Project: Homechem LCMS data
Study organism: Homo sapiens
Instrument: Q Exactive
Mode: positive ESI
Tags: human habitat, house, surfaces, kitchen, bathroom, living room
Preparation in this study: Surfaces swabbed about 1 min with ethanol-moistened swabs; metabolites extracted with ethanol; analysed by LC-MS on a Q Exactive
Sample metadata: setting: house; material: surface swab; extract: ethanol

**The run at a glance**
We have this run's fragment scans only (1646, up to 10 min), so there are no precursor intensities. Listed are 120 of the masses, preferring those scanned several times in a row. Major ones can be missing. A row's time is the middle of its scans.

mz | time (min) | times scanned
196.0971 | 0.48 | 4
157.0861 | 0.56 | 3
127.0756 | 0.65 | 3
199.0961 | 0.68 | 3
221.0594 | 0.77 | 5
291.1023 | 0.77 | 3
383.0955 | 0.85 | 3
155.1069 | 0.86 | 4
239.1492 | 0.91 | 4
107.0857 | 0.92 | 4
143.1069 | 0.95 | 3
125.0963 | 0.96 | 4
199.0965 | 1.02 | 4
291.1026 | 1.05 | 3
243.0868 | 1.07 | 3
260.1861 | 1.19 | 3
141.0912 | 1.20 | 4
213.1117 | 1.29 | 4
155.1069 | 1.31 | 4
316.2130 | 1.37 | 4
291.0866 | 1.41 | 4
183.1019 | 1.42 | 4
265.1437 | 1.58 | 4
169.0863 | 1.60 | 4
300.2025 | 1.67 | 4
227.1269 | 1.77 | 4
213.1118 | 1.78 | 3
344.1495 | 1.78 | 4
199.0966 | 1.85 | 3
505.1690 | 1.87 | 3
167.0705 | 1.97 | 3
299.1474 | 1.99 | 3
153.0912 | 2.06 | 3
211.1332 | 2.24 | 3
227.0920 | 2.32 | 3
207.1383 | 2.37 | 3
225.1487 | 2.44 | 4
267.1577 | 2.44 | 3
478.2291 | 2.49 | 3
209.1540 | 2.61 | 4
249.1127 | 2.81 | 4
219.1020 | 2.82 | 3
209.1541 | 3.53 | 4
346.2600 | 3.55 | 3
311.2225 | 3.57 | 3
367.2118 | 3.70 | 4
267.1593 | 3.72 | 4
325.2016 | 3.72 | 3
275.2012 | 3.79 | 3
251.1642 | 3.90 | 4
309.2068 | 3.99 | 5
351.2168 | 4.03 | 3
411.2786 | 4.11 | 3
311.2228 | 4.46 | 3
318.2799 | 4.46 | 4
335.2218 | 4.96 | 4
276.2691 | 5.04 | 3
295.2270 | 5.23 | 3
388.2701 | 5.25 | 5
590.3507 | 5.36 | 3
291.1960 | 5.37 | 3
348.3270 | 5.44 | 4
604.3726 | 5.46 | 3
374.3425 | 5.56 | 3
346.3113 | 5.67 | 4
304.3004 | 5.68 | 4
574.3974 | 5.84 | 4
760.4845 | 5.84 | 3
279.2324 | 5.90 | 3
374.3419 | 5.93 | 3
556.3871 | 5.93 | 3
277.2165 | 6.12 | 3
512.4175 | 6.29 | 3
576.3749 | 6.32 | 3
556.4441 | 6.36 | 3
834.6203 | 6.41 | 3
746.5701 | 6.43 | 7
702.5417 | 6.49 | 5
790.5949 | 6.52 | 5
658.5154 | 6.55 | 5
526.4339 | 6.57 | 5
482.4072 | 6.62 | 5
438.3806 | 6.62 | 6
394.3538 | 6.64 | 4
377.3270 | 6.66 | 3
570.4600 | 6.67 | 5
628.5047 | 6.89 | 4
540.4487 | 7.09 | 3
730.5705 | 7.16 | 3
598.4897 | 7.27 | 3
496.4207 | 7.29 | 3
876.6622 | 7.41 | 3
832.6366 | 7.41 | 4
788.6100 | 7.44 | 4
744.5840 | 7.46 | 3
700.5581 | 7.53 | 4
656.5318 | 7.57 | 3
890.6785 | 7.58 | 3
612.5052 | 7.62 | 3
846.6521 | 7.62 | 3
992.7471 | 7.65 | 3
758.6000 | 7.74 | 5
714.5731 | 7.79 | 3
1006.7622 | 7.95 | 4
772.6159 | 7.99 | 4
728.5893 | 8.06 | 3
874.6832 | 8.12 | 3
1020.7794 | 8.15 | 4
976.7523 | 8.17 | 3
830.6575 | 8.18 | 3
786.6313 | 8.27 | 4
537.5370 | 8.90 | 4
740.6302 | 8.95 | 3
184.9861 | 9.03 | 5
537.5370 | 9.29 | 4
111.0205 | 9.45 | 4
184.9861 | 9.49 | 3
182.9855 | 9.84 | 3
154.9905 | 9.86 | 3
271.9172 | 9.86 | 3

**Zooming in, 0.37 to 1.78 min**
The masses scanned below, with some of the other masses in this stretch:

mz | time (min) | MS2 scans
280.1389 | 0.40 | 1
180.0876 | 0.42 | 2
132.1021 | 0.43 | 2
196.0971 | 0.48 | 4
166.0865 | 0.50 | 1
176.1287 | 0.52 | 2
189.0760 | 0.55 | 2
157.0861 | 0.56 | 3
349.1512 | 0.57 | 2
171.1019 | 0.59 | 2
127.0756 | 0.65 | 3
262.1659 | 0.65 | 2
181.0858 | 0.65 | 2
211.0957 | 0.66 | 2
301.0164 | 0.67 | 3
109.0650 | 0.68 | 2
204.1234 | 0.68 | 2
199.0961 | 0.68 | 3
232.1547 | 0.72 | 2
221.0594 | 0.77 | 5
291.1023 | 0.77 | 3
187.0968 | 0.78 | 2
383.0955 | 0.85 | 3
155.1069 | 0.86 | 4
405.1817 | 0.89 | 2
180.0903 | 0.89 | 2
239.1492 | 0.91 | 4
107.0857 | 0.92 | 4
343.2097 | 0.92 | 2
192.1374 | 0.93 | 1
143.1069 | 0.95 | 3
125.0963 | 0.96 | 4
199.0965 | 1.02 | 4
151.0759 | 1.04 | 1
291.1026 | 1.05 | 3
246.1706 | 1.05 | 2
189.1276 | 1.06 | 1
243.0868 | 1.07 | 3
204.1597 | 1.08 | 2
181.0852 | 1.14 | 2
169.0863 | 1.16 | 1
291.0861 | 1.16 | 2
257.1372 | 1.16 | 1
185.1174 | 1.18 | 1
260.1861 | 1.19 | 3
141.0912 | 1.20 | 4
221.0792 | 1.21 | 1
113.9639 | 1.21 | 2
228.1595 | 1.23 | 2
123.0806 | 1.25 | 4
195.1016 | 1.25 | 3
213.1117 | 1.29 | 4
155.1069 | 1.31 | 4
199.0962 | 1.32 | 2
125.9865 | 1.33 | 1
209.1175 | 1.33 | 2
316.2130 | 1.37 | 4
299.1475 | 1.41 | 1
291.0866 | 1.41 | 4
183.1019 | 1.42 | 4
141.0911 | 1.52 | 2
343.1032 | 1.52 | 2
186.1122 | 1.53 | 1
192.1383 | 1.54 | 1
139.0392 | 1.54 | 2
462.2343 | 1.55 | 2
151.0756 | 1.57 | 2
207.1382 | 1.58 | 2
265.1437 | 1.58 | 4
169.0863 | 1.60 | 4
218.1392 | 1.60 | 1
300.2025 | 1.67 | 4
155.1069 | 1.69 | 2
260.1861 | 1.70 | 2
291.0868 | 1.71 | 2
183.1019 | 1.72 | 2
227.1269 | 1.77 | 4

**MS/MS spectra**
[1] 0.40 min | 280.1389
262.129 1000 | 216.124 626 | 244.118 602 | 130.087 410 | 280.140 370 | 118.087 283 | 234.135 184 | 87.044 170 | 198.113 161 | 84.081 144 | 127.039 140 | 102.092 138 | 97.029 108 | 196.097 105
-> Likely formula C11H21NO7 ([M+H]+, ion C11H22NO7+). Class: Carboxylic acids and derivatives.
Peak assignments:
  280.140 = C11H22NO7+ precursor
  262.129 = C11H20NO6+ loss of H2O
  244.118 = C11H18NO5+ loss of 2 H2O
  234.135 = C10H20NO5+ loss of CH2O2
  216.124 = C10H18NO4+ loss of CH2O2 + H2O
  198.113 = C10H16NO3+
  196.097 = C10H14NO3+
  130.087 = C6H12NO2+ loss of C5H10O5
  127.039 = C6H7O3+
  118.087 = C5H12NO2+ loss of C6H10O5
  102.092 = C5H12NO+ loss of C6H10O6
  97.029 = C5H5O2+
  87.044 = C4H7O2+ loss of C7H15NO5
  84.081 = C5H10N+ loss of C6H12O7
Possible structures for C11H21NO7 [M+H]+ (probability):
  N-(1-Deoxy-1-fructosyl)valine, CC(C)C(NCC1(O)OC(CO)C(O)C1O)C(=O)O: 15%
  CC(C)C(NCC(=O)C(O)C(O)C(O)CO)C(=O)O: 8%
  N-(1-deoxy-fructopyranos-1-yl)-valine betaine, CC(C)C(NCC1(O)OCC(O)C(O)C1O)C(=O)O: 7%
  something else: 70%

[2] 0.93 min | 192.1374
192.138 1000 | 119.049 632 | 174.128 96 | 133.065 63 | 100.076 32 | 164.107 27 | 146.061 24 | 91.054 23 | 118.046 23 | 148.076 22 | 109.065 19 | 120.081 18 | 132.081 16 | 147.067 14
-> Tentatively DEET, CCN(CC)C(=O)c1cccc(C)c1 (C12H17NO, [M+H]+). Class: Benzene and substituted derivatives.
Peak assignments:
  192.138 = C12H18NO+ precursor
  174.128 = C12H16N+ loss of H2O
  164.107 = C10H14NO+ loss of C2H4
  133.065 = C9H9O+ loss of C3H9N
  119.049 = C8H7O+ loss of C4H11N
  100.076 = C5H10NO+ loss of C7H8
Possible structures for C12H17NO [M+H]+ (probability):
  DEET, CCN(CC)C(=O)c1cccc(C)c1: 59%
  something else: 41%

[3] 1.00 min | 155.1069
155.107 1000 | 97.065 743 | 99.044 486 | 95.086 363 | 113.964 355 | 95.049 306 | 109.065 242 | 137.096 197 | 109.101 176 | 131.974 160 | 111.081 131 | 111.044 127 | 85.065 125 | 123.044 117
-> Likely formula C9H14O2 ([M+H]+, ion C9H15O2+).
Peak assignments:
  155.107 = C9H15O2+ precursor
  137.096 = C9H13O+ loss of H2O
  111.081 = C7H11O+ loss of C2H4O
  111.044 = C6H7O2+ loss of C3H8
  109.101 = C8H13+ loss of CH2O2
  109.065 = C7H9O+ loss of C2H6O
  99.044 = C5H7O2+ loss of C4H8
  97.065 = C6H9O+ loss of C3H6O
  95.086 = C7H11+ loss of C2H4O2
  95.049 = C6H7O+ loss of C3H8O
  85.065 = C5H9O+ loss of C4H6O

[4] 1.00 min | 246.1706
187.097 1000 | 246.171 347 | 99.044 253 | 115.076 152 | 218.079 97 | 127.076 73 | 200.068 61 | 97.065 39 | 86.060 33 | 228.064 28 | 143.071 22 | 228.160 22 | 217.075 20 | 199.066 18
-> Best ion formula, uncertain: C12H24NO4+. Class: Organonitrogen compounds.
Peak assignments:
  246.171 = C12H24NO4+ precursor
  187.097 = C9H15O4+ loss of C3H9N
  127.076 = C7H11O2+ loss of C5H13NO2
  115.076 = C6H11O2+ loss of C6H13NO2
  99.044 = C5H7O2+ loss of C7H17NO2

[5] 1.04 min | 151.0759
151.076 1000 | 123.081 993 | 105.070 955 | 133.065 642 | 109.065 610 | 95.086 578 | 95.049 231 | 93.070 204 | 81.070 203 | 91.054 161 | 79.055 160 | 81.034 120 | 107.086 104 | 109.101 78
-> Composition C9H11O2+; not identified further.
Peak assignments:
  151.076 = C9H11O2+ precursor
  133.065 = C9H9O+ loss of H2O
  123.081 = C8H11O+ loss of CO
  109.065 = C7H9O+ loss of C2H2O
  107.086 = C8H11+ loss of CO2
  105.070 = C8H9+ loss of CH2O2
  95.086 = C7H11+ loss of C2O2
  95.049 = C6H7O+ loss of C3H4O
  93.070 = C7H9+ loss of C2H2O2
  91.054 = C7H7+ loss of C2H4O2
  81.070 = C6H9+ loss of C3H2O2
  81.034 = C5H5O+ loss of C4H6O
  79.055 = C6H7+ loss of C3H4O2

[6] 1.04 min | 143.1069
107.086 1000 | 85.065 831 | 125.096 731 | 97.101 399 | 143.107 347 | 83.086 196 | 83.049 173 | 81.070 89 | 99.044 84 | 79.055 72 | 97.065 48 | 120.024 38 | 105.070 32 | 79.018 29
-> Composition C8H15O2+; not identified further.
Peak assignments:
  143.107 = C8H15O2+ precursor
  125.096 = C8H13O+ loss of H2O
  107.086 = C8H11+ loss of 2 H2O
  99.044 = C5H7O2+ loss of C3H8
  97.101 = C7H13+ loss of CH2O2
  97.065 = C6H9O+ loss of C2H6O
  85.065 = C5H9O+ loss of C3H6O
  83.086 = C6H11+ loss of C2H4O2
  83.049 = C5H7O+ loss of C3H8O
  81.070 = C6H9+ loss of C2H6O2
  79.055 = C6H7+

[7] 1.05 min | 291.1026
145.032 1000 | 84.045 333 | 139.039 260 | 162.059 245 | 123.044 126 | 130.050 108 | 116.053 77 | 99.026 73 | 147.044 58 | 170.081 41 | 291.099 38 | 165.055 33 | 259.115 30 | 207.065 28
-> [M+H]+ of C11H18N2O5S. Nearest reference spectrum Glutamyl-S-allylcysteine, C=CCSCC(NC(=O)CCC(N)C(=O)O)C(=O)O; the fit is partial, so an isomer is as likely. Belongs to Carboxylic acids and derivatives.
Peak assignments:
  291.099 = C11H19N2O5S+ precursor
  162.059 = C6H12NO2S+ loss of C5H7NO3
  145.032 = C6H9O2S+ loss of C5H10N2O3
  130.050 = C5H8NO3+ loss of C6H11NO2S
  116.053 = C5H10NS+ loss of C6H9NO5
  99.026 = C5H7S+ loss of C6H12N2O5
  84.045 = C4H6NO+

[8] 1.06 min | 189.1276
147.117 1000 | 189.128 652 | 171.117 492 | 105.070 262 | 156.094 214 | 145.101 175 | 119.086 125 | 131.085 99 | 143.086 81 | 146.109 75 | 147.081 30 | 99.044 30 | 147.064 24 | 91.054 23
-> Composition C13H17O+; not identified further.
Peak assignments:
  189.128 = C13H17O+ precursor
  171.117 = C13H15+ loss of H2O
  156.094 = C12H12+•
  147.117 = C11H15+ loss of C2H2O
  145.101 = C11H13+ loss of C2H4O
  143.086 = C11H11+ loss of C2H6O
  131.085 = C10H11+ loss of C3H6O
  119.086 = C9H11+ loss of C4H6O
  105.070 = C8H9+ loss of C5H8O

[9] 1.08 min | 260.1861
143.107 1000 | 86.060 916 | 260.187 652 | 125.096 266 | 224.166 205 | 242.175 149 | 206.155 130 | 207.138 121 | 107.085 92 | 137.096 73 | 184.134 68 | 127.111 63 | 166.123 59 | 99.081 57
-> Composition C13H26NO4+; not identified further.
Peak assignments:
  260.187 = C13H26NO4+ precursor
  242.175 = C13H24NO3+ loss of H2O
  224.166 = C13H22NO2+ loss of 2 H2O
  207.138 = C13H19O2+ loss of 2 H2O + NH3
  206.155 = C13H20NO+ loss of 3 H2O
  184.134 = C10H18NO2+ loss of C3H8O2
  166.123 = C10H16NO+
  143.107 = C8H15O2+ loss of C5H11NO2
  137.096 = C9H13O+
  127.111 = C8H15O+ loss of C5H11NO3
  125.096 = C8H13O+ loss of C5H13NO3
  107.085 = C8H11+
  99.081 = C6H11O+ loss of C7H15NO3
  86.060 = C4H8NO+ loss of C9H18O3

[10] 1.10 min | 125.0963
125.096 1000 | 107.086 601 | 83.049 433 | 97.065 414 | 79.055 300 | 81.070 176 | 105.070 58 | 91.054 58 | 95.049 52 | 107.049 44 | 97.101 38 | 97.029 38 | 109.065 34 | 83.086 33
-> Composition C8H13O+; not identified further. Class: Organooxygen compounds.
Peak assignments:
  125.096 = C8H13O+ precursor
  109.065 = C7H9O+ loss of CH4
  107.086 = C8H11+ loss of H2O
  97.101 = C7H13+ loss of CO
  97.065 = C6H9O+ loss of C2H4
  95.049 = C6H7O+ loss of C2H6
  91.054 = C7H7+
  83.086 = C6H11+ loss of C2H2O
  83.049 = C5H7O+ loss of C3H6
  81.070 = C6H9+ loss of C2H4O
  79.055 = C6H7+ loss of C2H6O

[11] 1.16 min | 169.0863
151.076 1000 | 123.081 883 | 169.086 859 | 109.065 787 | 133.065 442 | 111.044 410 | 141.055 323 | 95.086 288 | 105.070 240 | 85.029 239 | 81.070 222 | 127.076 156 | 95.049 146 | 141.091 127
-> Composition C9H13O3+; not identified further.
Peak assignments:
  169.086 = C9H13O3+ precursor
  151.076 = C9H11O2+ loss of H2O
  141.091 = C8H13O2+ loss of CO
  141.055 = C7H9O3+ loss of C2H4
  133.065 = C9H9O+ loss of 2 H2O
  127.076 = C7H11O2+ loss of C2H2O
  123.081 = C8H11O+ loss of CH2O2
  111.044 = C6H7O2+ loss of C3H6O
  109.065 = C7H9O+ loss of C2H4O2
  105.070 = C8H9+ loss of CH2O2 + H2O
  95.086 = C7H11+ loss of C2H2O3
  95.049 = C6H7O+ loss of C3H6O2
  85.029 = C4H5O2+ loss of C5H8O
  81.070 = C6H9+ loss of C3H4O3

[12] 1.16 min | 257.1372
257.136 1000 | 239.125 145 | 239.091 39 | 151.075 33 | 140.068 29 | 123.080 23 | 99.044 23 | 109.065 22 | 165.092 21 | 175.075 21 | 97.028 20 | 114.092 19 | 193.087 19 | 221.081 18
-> Low-mass fragments fit 123.080 C8H11O+, 114.092 C6H12NO+, 99.044 C5H7O2+. No formula scored well. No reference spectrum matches.

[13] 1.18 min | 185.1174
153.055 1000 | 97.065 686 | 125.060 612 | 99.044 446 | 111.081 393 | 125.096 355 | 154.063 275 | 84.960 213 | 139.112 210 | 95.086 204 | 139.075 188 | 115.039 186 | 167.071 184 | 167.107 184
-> Likely formula C10H16O3 ([M+H]+, ion C10H17O3+).
Peak assignments:
  167.107 = C10H15O2+ loss of H2O
  139.112 = C9H15O+ loss of CH2O2
  139.075 = C8H11O2+ loss of C2H6O
  125.096 = C8H13O+ loss of C2H4O2
  125.060 = C7H9O2+ loss of C3H8O
  115.039 = C5H7O3+ loss of C5H10
  111.081 = C7H11O+ loss of C3H6O2
  99.044 = C5H7O2+ loss of C5H10O
  97.065 = C6H9O+ loss of C4H8O2
  95.086 = C7H11+ loss of C3H6O3

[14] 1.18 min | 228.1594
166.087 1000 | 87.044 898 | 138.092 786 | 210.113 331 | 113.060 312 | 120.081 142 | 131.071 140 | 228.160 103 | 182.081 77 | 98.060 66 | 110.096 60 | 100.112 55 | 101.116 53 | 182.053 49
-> Composition C12H22NO3+; not identified further.
Peak assignments:
  228.160 = C12H22NO3+ precursor
  166.087 = C9H12NO2+
  138.092 = C8H12NO+ loss of C4H10O2
  131.071 = C6H11O3+ loss of C6H11N
  120.081 = C8H10N+
  113.060 = C6H9O2+ loss of C6H13NO
  110.096 = C7H12N+ loss of C5H10O3
  100.112 = C6H14N+ loss of C6H8O3
  98.060 = C5H8NO+ loss of C7H14O2
  87.044 = C4H7O2+ loss of C8H15NO

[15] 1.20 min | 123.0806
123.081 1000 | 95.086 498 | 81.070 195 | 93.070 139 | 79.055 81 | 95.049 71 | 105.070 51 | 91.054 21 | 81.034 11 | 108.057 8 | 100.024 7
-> Composition C8H11O+; not identified further.
Peak assignments:
  123.081 = C8H11O+ precursor
  105.070 = C8H9+ loss of H2O
  95.086 = C7H11+ loss of CO
  95.049 = C6H7O+ loss of C2H4
  93.070 = C7H9+ loss of CH2O
  91.054 = C7H7+ loss of CH4O
  81.070 = C6H9+ loss of C2H2O
  79.055 = C6H7+ loss of C2H4O

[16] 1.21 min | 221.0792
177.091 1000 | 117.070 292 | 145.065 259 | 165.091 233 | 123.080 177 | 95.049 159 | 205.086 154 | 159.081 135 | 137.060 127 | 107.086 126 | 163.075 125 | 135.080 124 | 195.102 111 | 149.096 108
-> Likely formula C10H14O4 ([M+Na]+, ion C10H14NaO4+). A better scan would help confirm this.
Peak assignments:
  163.075 = C10H11O2+
  145.065 = C10H9O+
  137.060 = C8H9O2+ loss of C2H5NaO2
  135.080 = C9H11O+ loss of CH3NaO3
  123.080 = C8H11O+ loss of C2H3NaO3
  117.070 = C9H9+
  107.086 = C8H11+ loss of C2H3NaO4
  95.049 = C6H7O+ loss of C4H7NaO3

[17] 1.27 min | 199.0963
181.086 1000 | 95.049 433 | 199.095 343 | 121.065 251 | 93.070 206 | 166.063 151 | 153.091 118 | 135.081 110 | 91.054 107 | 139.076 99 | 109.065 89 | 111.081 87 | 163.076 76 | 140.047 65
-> Likely formula C10H14O4 ([M+H]+, ion C10H15O4+).
Peak assignments:
  199.095 = C10H15O4+ precursor
  181.086 = C10H13O3+ loss of H2O
  166.063 = C9H10O3+•
  163.076 = C10H11O2+ loss of 2 H2O
  153.091 = C9H13O2+ loss of CH2O2
  139.076 = C8H11O2+ loss of C2H4O2
  135.081 = C9H11O+ loss of CH2O2 + H2O
  121.065 = C8H9O+ loss of C2H6O3
  111.081 = C7H11O+ loss of C3H4O3
  109.065 = C7H9O+ loss of C3H6O3
  95.049 = C6H7O+ loss of C4H8O3
  93.070 = C7H9+ loss of C3H6O4
  91.054 = C7H7+ loss of C3H8O4

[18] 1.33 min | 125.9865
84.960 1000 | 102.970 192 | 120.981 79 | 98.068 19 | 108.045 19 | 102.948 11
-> Likely calcium adduct ion: CaC3H4NO2+.

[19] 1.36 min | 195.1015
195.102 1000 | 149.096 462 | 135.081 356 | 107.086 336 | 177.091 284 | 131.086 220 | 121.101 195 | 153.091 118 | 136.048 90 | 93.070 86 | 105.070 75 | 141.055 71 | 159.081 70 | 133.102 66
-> Composition C11H15O3+; not identified further.
Peak assignments:
  195.102 = C11H15O3+ precursor
  177.091 = C11H13O2+ loss of H2O
  159.081 = C11H11O+ loss of 2 H2O
  153.091 = C9H13O2+ loss of C2H2O
  149.096 = C10H13O+ loss of CH2O2
  141.055 = C7H9O3+ loss of C4H6
  135.081 = C9H11O+ loss of C2H4O2
  133.102 = C10H13+ loss of CH2O3
  131.086 = C10H11+ loss of CH2O2 + H2O
  121.101 = C9H13+ loss of C2H2O3
  107.086 = C8H11+ loss of C3H4O3
  105.070 = C8H9+ loss of C3H6O3
  93.070 = C7H9+ loss of C4H6O3

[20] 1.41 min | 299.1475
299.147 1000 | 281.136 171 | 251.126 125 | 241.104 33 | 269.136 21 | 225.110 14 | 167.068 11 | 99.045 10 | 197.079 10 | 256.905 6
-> Likely formula C13H24O6 ([M+Na]+, ion C13H24NaO6+).
Peak assignments:
  299.147 = C13H24NaO6+ precursor
  281.136 = C13H22NaO5+ loss of H2O
  269.136 = C12H22NaO5+ loss of CH2O
  251.126 = C12H20NaO4+ loss of CH4O2
  241.104 = C10H18NaO5+ loss of C3H6O
  225.110 = C10H18NaO4+ loss of C3H6O2
  197.079 = C8H14NaO4+ loss of C5H10O2
  167.068 = C7H12NaO3+ loss of C6H12O3
  99.045 = C5H7O2+

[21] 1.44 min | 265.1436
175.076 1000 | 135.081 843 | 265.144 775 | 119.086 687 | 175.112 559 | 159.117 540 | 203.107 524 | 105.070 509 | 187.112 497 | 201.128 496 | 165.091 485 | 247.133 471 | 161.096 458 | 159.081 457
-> Composition C15H21O4+; not identified further.
Peak assignments:
  265.144 = C15H21O4+ precursor
  247.133 = C15H19O3+ loss of H2O
  203.107 = C13H15O2+ loss of C2H6O2
  201.128 = C14H17O+ loss of CH2O2 + H2O
  187.112 = C13H15O+ loss of C2H6O3
  175.112 = C12H15O+ loss of C3H6O3
  175.076 = C11H11O2+ loss of C4H10O2
  165.091 = C10H13O2+ loss of C5H8O2
  161.096 = C11H13O+ loss of C4H8O3
  159.117 = C12H15+ loss of C3H6O4
  159.081 = C11H11O+ loss of C4H10O3
  135.081 = C9H11O+ loss of C6H10O3
  119.086 = C9H11+ loss of C6H10O4
  105.070 = C8H9+ loss of C7H12O4

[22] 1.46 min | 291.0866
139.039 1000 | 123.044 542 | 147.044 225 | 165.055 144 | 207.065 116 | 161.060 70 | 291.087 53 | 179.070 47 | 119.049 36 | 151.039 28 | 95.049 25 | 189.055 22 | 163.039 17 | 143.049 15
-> epicatechin, C15H14O6, [M+H]+, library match (level 2). SMILES Oc1cc(O)c2c(c1)OC(c1ccc(O)c(O)c1)C(O)C2 Could also be 3`,4,4`,5,7-Pentahydroxyflavan (Oc1cc(O)c2c(c1)OC(c1ccc(O)c(O)c1)CC2O). Compound class: Phenylpropanoids and polyketides / Flavonoids.
Peak assignments:
  291.087 = C15H15O6+ precursor
  207.065 = C11H11O4+ loss of C4H4O2
  189.055 = C11H9O3+ loss of C4H6O3
  179.070 = C10H11O3+ loss of C5H4O3
  165.055 = C9H9O3+ loss of C6H6O3
  163.039 = C9H7O3+ loss of C6H8O3
  161.060 = C10H9O2+ loss of C5H6O4
  151.039 = C8H7O3+ loss of C7H8O3
  147.044 = C9H7O2+ loss of C6H8O4
  143.049 = C10H7O+ loss of C5H8O5
  139.039 = C7H7O3+ loss of C8H8O3
  123.044 = C7H7O2+ loss of C8H8O4
  119.049 = C8H7O+ loss of C7H8O5
  95.049 = C6H7O+ loss of C9H8O5

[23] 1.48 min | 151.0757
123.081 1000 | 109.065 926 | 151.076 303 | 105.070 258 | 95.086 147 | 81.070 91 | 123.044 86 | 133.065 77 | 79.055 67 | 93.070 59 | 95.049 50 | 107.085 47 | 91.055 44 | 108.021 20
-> Composition C9H11O2+; not identified further.
Peak assignments:
  151.076 = C9H11O2+ precursor
  133.065 = C9H9O+ loss of H2O
  123.081 = C8H11O+ loss of CO
  123.044 = C7H7O2+ loss of C2H4
  109.065 = C7H9O+ loss of C2H2O
  107.085 = C8H11+ loss of CO2
  105.070 = C8H9+ loss of CH2O2
  95.086 = C7H11+ loss of C2O2
  95.049 = C6H7O+ loss of C3H4O
  93.070 = C7H9+ loss of C2H2O2
  91.055 = C7H7+ loss of C2H4O2
  81.070 = C6H9+ loss of C3H2O2
  79.055 = C6H7+ loss of C3H4O2

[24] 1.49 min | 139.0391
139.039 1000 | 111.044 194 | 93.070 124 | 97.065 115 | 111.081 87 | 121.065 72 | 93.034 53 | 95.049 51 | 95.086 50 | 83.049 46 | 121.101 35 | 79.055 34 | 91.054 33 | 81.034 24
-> Composition C7H7O3+; not identified further.

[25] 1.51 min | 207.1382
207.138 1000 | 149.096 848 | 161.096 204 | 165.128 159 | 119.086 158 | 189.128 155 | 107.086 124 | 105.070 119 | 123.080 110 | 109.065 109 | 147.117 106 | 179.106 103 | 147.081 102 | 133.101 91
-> Likely formula C13H18O2 ([M+H]+, ion C13H19O2+).
Peak assignments:
  207.138 = C13H19O2+ precursor
  189.128 = C13H17O+ loss of H2O
  179.106 = C11H15O2+ loss of C2H4
  165.128 = C11H17O+ loss of C2H2O
  161.096 = C11H13O+ loss of C2H6O
  149.096 = C10H13O+ loss of C3H6O
  147.117 = C11H15+ loss of C2H4O2
  147.081 = C10H11O+ loss of C3H8O
  133.101 = C10H13+ loss of C3H6O2
  123.080 = C8H11O+ loss of C5H8O
  119.086 = C9H11+ loss of C4H8O2
  109.065 = C7H9O+ loss of C6H10O
  107.086 = C8H11+ loss of C5H8O2
  105.070 = C8H9+ loss of C5H10O2
Possible structures for C13H18O2 [M+H]+ (probability):
  4-Oxo-b-ionone, CC(=O)C=CC1=C(C)C(=O)CCC1(C)C: 7%
  CC1=CCC2(O1)C(C)=CC(=O)CC2(C)C: 6%
  3,5,5-trimethyl-4-[(E)-3-oxobut-1-enyl]cyclohex-3-en-1-one, CC(=O)C=CC1=C(C)CC(=O)CC1(C)C: 5%
  something else: 82%

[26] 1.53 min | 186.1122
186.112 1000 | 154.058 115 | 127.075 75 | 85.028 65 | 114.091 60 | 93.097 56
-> Likely formula C9H15NO3 ([M+H]+, ion C9H16NO3+). A better scan would help confirm this.
Peak assignments:
  186.112 = C9H16NO3+ precursor
  127.075 = C7H11O2+ loss of C2H5NO
  114.091 = C6H12NO+ loss of C3H4O2
  85.028 = C4H5O2+ loss of C5H11NO

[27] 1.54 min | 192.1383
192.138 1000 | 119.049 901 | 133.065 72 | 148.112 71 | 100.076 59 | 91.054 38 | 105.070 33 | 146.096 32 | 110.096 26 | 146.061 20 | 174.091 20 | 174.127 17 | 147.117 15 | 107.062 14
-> Composition C12H18NO+; not identified further. Class: Benzene and substituted derivatives.
Peak assignments:
  192.138 = C12H18NO+ precursor
  148.112 = C10H14N+ loss of C2H4O
  133.065 = C9H9O+ loss of C3H9N
  119.049 = C8H7O+ loss of C4H11N
  100.076 = C5H10NO+ loss of C7H8
  91.054 = C7H7+ loss of C5H11NO

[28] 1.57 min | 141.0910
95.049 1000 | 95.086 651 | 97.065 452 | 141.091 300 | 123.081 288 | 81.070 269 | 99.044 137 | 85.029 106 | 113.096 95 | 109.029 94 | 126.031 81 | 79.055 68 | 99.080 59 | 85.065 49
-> Composition C8H13O2+; not identified further.
Peak assignments:
  141.091 = C8H13O2+ precursor
  123.081 = C8H11O+ loss of H2O
  113.096 = C7H13O+ loss of CO
  99.080 = C6H11O+ loss of C2H2O
  99.044 = C5H7O2+ loss of C3H6
  97.065 = C6H9O+ loss of C2H4O
  95.086 = C7H11+ loss of CH2O2
  95.049 = C6H7O+ loss of C2H6O
  85.065 = C5H9O+ loss of C3H4O
  85.029 = C4H5O2+ loss of C4H8
  81.070 = C6H9+ loss of C2H4O2
  79.055 = C6H7+ loss of C2H6O2
Possible structures (probability):
  3-(oxan-2-yl)propanoic acid, O=C(O)CCC1CCCCO1 as [M+H-H2O]+: 11%
  Dimedone, CC1(C)CC(=O)CC(=O)C1 as [M+H]+: 10%
  5-(1-hydroxy-2-methylpropyl)oxolan-2-one, CC(C)C(O)C1CCC(=O)O1 as [M+H-H2O]+: 6%
  something else: 73%

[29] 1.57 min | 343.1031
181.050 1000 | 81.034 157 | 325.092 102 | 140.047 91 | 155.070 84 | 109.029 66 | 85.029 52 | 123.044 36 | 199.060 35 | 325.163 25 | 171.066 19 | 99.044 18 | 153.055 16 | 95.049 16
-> [M+H-H2O]+ of C15H20O10; a weak lead is COc1cc(C(=O)OCC2OC(O)C(O)C(O)C2O)cc(OC)c1O or something close to it. Class: Tannins.
Peak assignments:
  325.092 = C15H17O8+ loss of H2O
  181.050 = C9H9O4+ loss of C6H10O5
  155.070 = C8H11O3+ loss of C7H8O6
  109.029 = C6H5O2+
  85.029 = C4H5O2+
  81.034 = C5H5O+

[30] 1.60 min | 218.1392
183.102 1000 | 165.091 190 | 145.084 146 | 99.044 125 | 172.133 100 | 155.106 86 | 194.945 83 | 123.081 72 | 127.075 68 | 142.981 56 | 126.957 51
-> Composition C10H20NO4+; not identified further. A better scan would help confirm this.
Peak assignments:
  183.102 = C10H15O3+ loss of H2O + NH3
  172.133 = C9H18NO2+ loss of CH2O2
  165.091 = C10H13O2+ loss of 2 H2O + NH3
  155.106 = C9H15O2+ loss of CH5NO2
  127.075 = C7H11O2+ loss of C3H9NO2
  123.081 = C8H11O+
  99.044 = C5H7O2+ loss of C5H13NO2

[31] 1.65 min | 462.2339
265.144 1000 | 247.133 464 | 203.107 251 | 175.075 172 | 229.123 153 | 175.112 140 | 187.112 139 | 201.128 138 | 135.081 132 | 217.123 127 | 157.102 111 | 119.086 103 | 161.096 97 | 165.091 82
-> Likely formula C21H32O10 ([M+NH4]+, ion C21H36NO10+). Class: Prenol lipids.
Peak assignments:
  265.144 = C15H21O4+ loss of C6H15NO6
  247.133 = C15H19O3+
  229.123 = C15H17O2+
  217.123 = C14H17O2+
  203.107 = C13H15O2+
  201.128 = C14H17O+
  187.112 = C13H15O+
  175.112 = C12H15O+
  175.075 = C11H11O2+
  165.091 = C10H13O2+
  161.096 = C11H13O+
  157.102 = C12H13+
  135.081 = C9H11O+
  119.086 = C9H11+
Possible structures for C21H32O10 [M+NH4]+ (probability):
  dihydrophaseic acid 4-O-glucoside, CC(C=CC1(O)C2(C)COC1(C)CC(OC1OC(CO)C(O)C(O)C1O)C2)=CC(=O)O: 27%
  CC1C2(OC3OC(CO)C(O)C(O)C3O)CC34CC(=O)OC3(CC(O)C4C)C1(C)CO2: 5%
  something else: 68%

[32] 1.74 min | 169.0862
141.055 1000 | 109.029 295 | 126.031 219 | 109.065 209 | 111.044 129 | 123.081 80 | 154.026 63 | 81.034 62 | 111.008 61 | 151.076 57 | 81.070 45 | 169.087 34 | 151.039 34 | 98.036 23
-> Composition C9H13O3+; not identified further.
Peak assignments:
  169.087 = C9H13O3+ precursor
  151.076 = C9H11O2+ loss of H2O
  141.055 = C7H9O3+ loss of C2H4
  126.031 = C6H6O3+•
  123.081 = C8H11O+ loss of CH2O2
  111.044 = C6H7O2+ loss of C3H6O
  111.008 = C5H3O3+ loss of C4H10
  109.065 = C7H9O+ loss of C2H4O2
  109.029 = C6H5O2+ loss of C3H8O
  81.070 = C6H9+ loss of C3H4O3
  81.034 = C5H5O+ loss of C4H8O2

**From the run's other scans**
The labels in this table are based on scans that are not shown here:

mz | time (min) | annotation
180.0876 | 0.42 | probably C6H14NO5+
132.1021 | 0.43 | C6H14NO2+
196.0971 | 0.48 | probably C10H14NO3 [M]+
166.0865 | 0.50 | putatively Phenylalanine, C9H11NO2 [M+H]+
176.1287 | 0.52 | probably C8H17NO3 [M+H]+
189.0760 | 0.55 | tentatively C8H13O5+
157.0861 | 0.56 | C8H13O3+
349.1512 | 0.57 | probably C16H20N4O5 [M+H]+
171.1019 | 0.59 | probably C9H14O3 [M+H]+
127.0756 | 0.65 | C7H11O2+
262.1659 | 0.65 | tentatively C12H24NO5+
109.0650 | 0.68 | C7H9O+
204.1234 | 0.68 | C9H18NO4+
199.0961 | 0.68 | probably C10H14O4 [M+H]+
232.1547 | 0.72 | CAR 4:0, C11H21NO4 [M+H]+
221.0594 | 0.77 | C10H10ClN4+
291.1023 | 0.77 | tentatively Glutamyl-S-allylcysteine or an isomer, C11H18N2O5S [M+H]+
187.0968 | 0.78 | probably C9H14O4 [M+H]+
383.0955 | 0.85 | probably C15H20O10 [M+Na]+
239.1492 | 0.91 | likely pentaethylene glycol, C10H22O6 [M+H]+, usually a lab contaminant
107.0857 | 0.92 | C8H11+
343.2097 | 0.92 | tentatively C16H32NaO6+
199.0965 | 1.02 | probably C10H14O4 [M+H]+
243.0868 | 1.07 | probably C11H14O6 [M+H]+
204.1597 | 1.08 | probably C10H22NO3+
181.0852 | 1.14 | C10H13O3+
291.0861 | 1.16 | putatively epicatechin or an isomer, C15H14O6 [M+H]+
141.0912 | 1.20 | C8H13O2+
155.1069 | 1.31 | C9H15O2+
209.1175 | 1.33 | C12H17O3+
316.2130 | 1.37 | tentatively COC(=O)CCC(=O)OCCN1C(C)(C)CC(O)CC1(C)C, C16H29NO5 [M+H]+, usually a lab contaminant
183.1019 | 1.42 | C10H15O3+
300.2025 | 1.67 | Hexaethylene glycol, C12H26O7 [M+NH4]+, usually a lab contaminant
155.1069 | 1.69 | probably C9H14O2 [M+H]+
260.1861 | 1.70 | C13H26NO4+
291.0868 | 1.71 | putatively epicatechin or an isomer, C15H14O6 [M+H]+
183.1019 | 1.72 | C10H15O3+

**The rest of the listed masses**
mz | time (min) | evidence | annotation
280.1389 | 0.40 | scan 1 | probably C11H21NO7 [M+H]+
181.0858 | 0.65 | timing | probably [M+H-H2O]+ of the molecule that gives 199.0961 (C10H14O4)
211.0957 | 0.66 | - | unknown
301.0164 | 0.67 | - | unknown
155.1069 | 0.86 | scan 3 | probably C9H14O2 [M+H]+
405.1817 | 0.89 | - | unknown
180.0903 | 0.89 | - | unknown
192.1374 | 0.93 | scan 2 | tentatively DEET, C12H17NO [M+H]+
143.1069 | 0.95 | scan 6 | C8H15O2+
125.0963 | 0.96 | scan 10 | C8H13O+
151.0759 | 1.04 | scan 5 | C9H11O2+
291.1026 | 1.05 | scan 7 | tentatively Glutamyl-S-allylcysteine or an isomer, C11H18N2O5S [M+H]+
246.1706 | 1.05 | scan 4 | tentatively C12H24NO4+
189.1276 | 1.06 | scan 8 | C13H17O+
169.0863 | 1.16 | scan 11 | C9H13O3+
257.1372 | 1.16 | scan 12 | unknown
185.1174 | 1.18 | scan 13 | probably C10H16O3 [M+H]+
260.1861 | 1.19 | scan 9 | C13H26NO4+
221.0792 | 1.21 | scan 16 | probably C10H14O4 [M+Na]+
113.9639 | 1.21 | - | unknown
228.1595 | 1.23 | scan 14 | C12H22NO3+
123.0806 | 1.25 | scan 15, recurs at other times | C8H11O+ (perhaps background, or a peak's tail)
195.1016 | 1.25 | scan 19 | C11H15O3+
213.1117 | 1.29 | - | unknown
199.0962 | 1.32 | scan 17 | probably C10H14O4 [M+H]+
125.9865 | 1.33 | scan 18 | probably a calcium adduct ion
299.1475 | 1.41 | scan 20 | probably C13H24O6 [M+Na]+
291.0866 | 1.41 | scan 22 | putatively epicatechin or an isomer, C15H14O6 [M+H]+
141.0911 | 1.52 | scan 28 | C8H13O2+
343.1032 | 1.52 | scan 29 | tentatively COc1cc(C(=O)OCC2OC(O)C(O)C(O)C2O)cc(OC)c1O or an isomer, C15H20O10 [M+H-H2O]+
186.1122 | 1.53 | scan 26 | probably C9H15NO3 [M+H]+
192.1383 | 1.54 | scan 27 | C12H18NO+
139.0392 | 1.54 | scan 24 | probably C7H7O3+
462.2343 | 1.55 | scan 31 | probably C21H32O10 [M+NH4]+
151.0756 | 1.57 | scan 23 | C9H11O2+
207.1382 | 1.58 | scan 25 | probably C13H18O2 [M+H]+
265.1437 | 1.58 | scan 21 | C15H21O4+
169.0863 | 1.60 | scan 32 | C9H13O3+
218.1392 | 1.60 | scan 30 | probably C10H20NO4+
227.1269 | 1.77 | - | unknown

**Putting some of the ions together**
- At 0.68 min, 2 masses probably come from one molecule, C10H14O4: 199.0961 [M+H]+ and 181.0858 [M+H-H2O]+.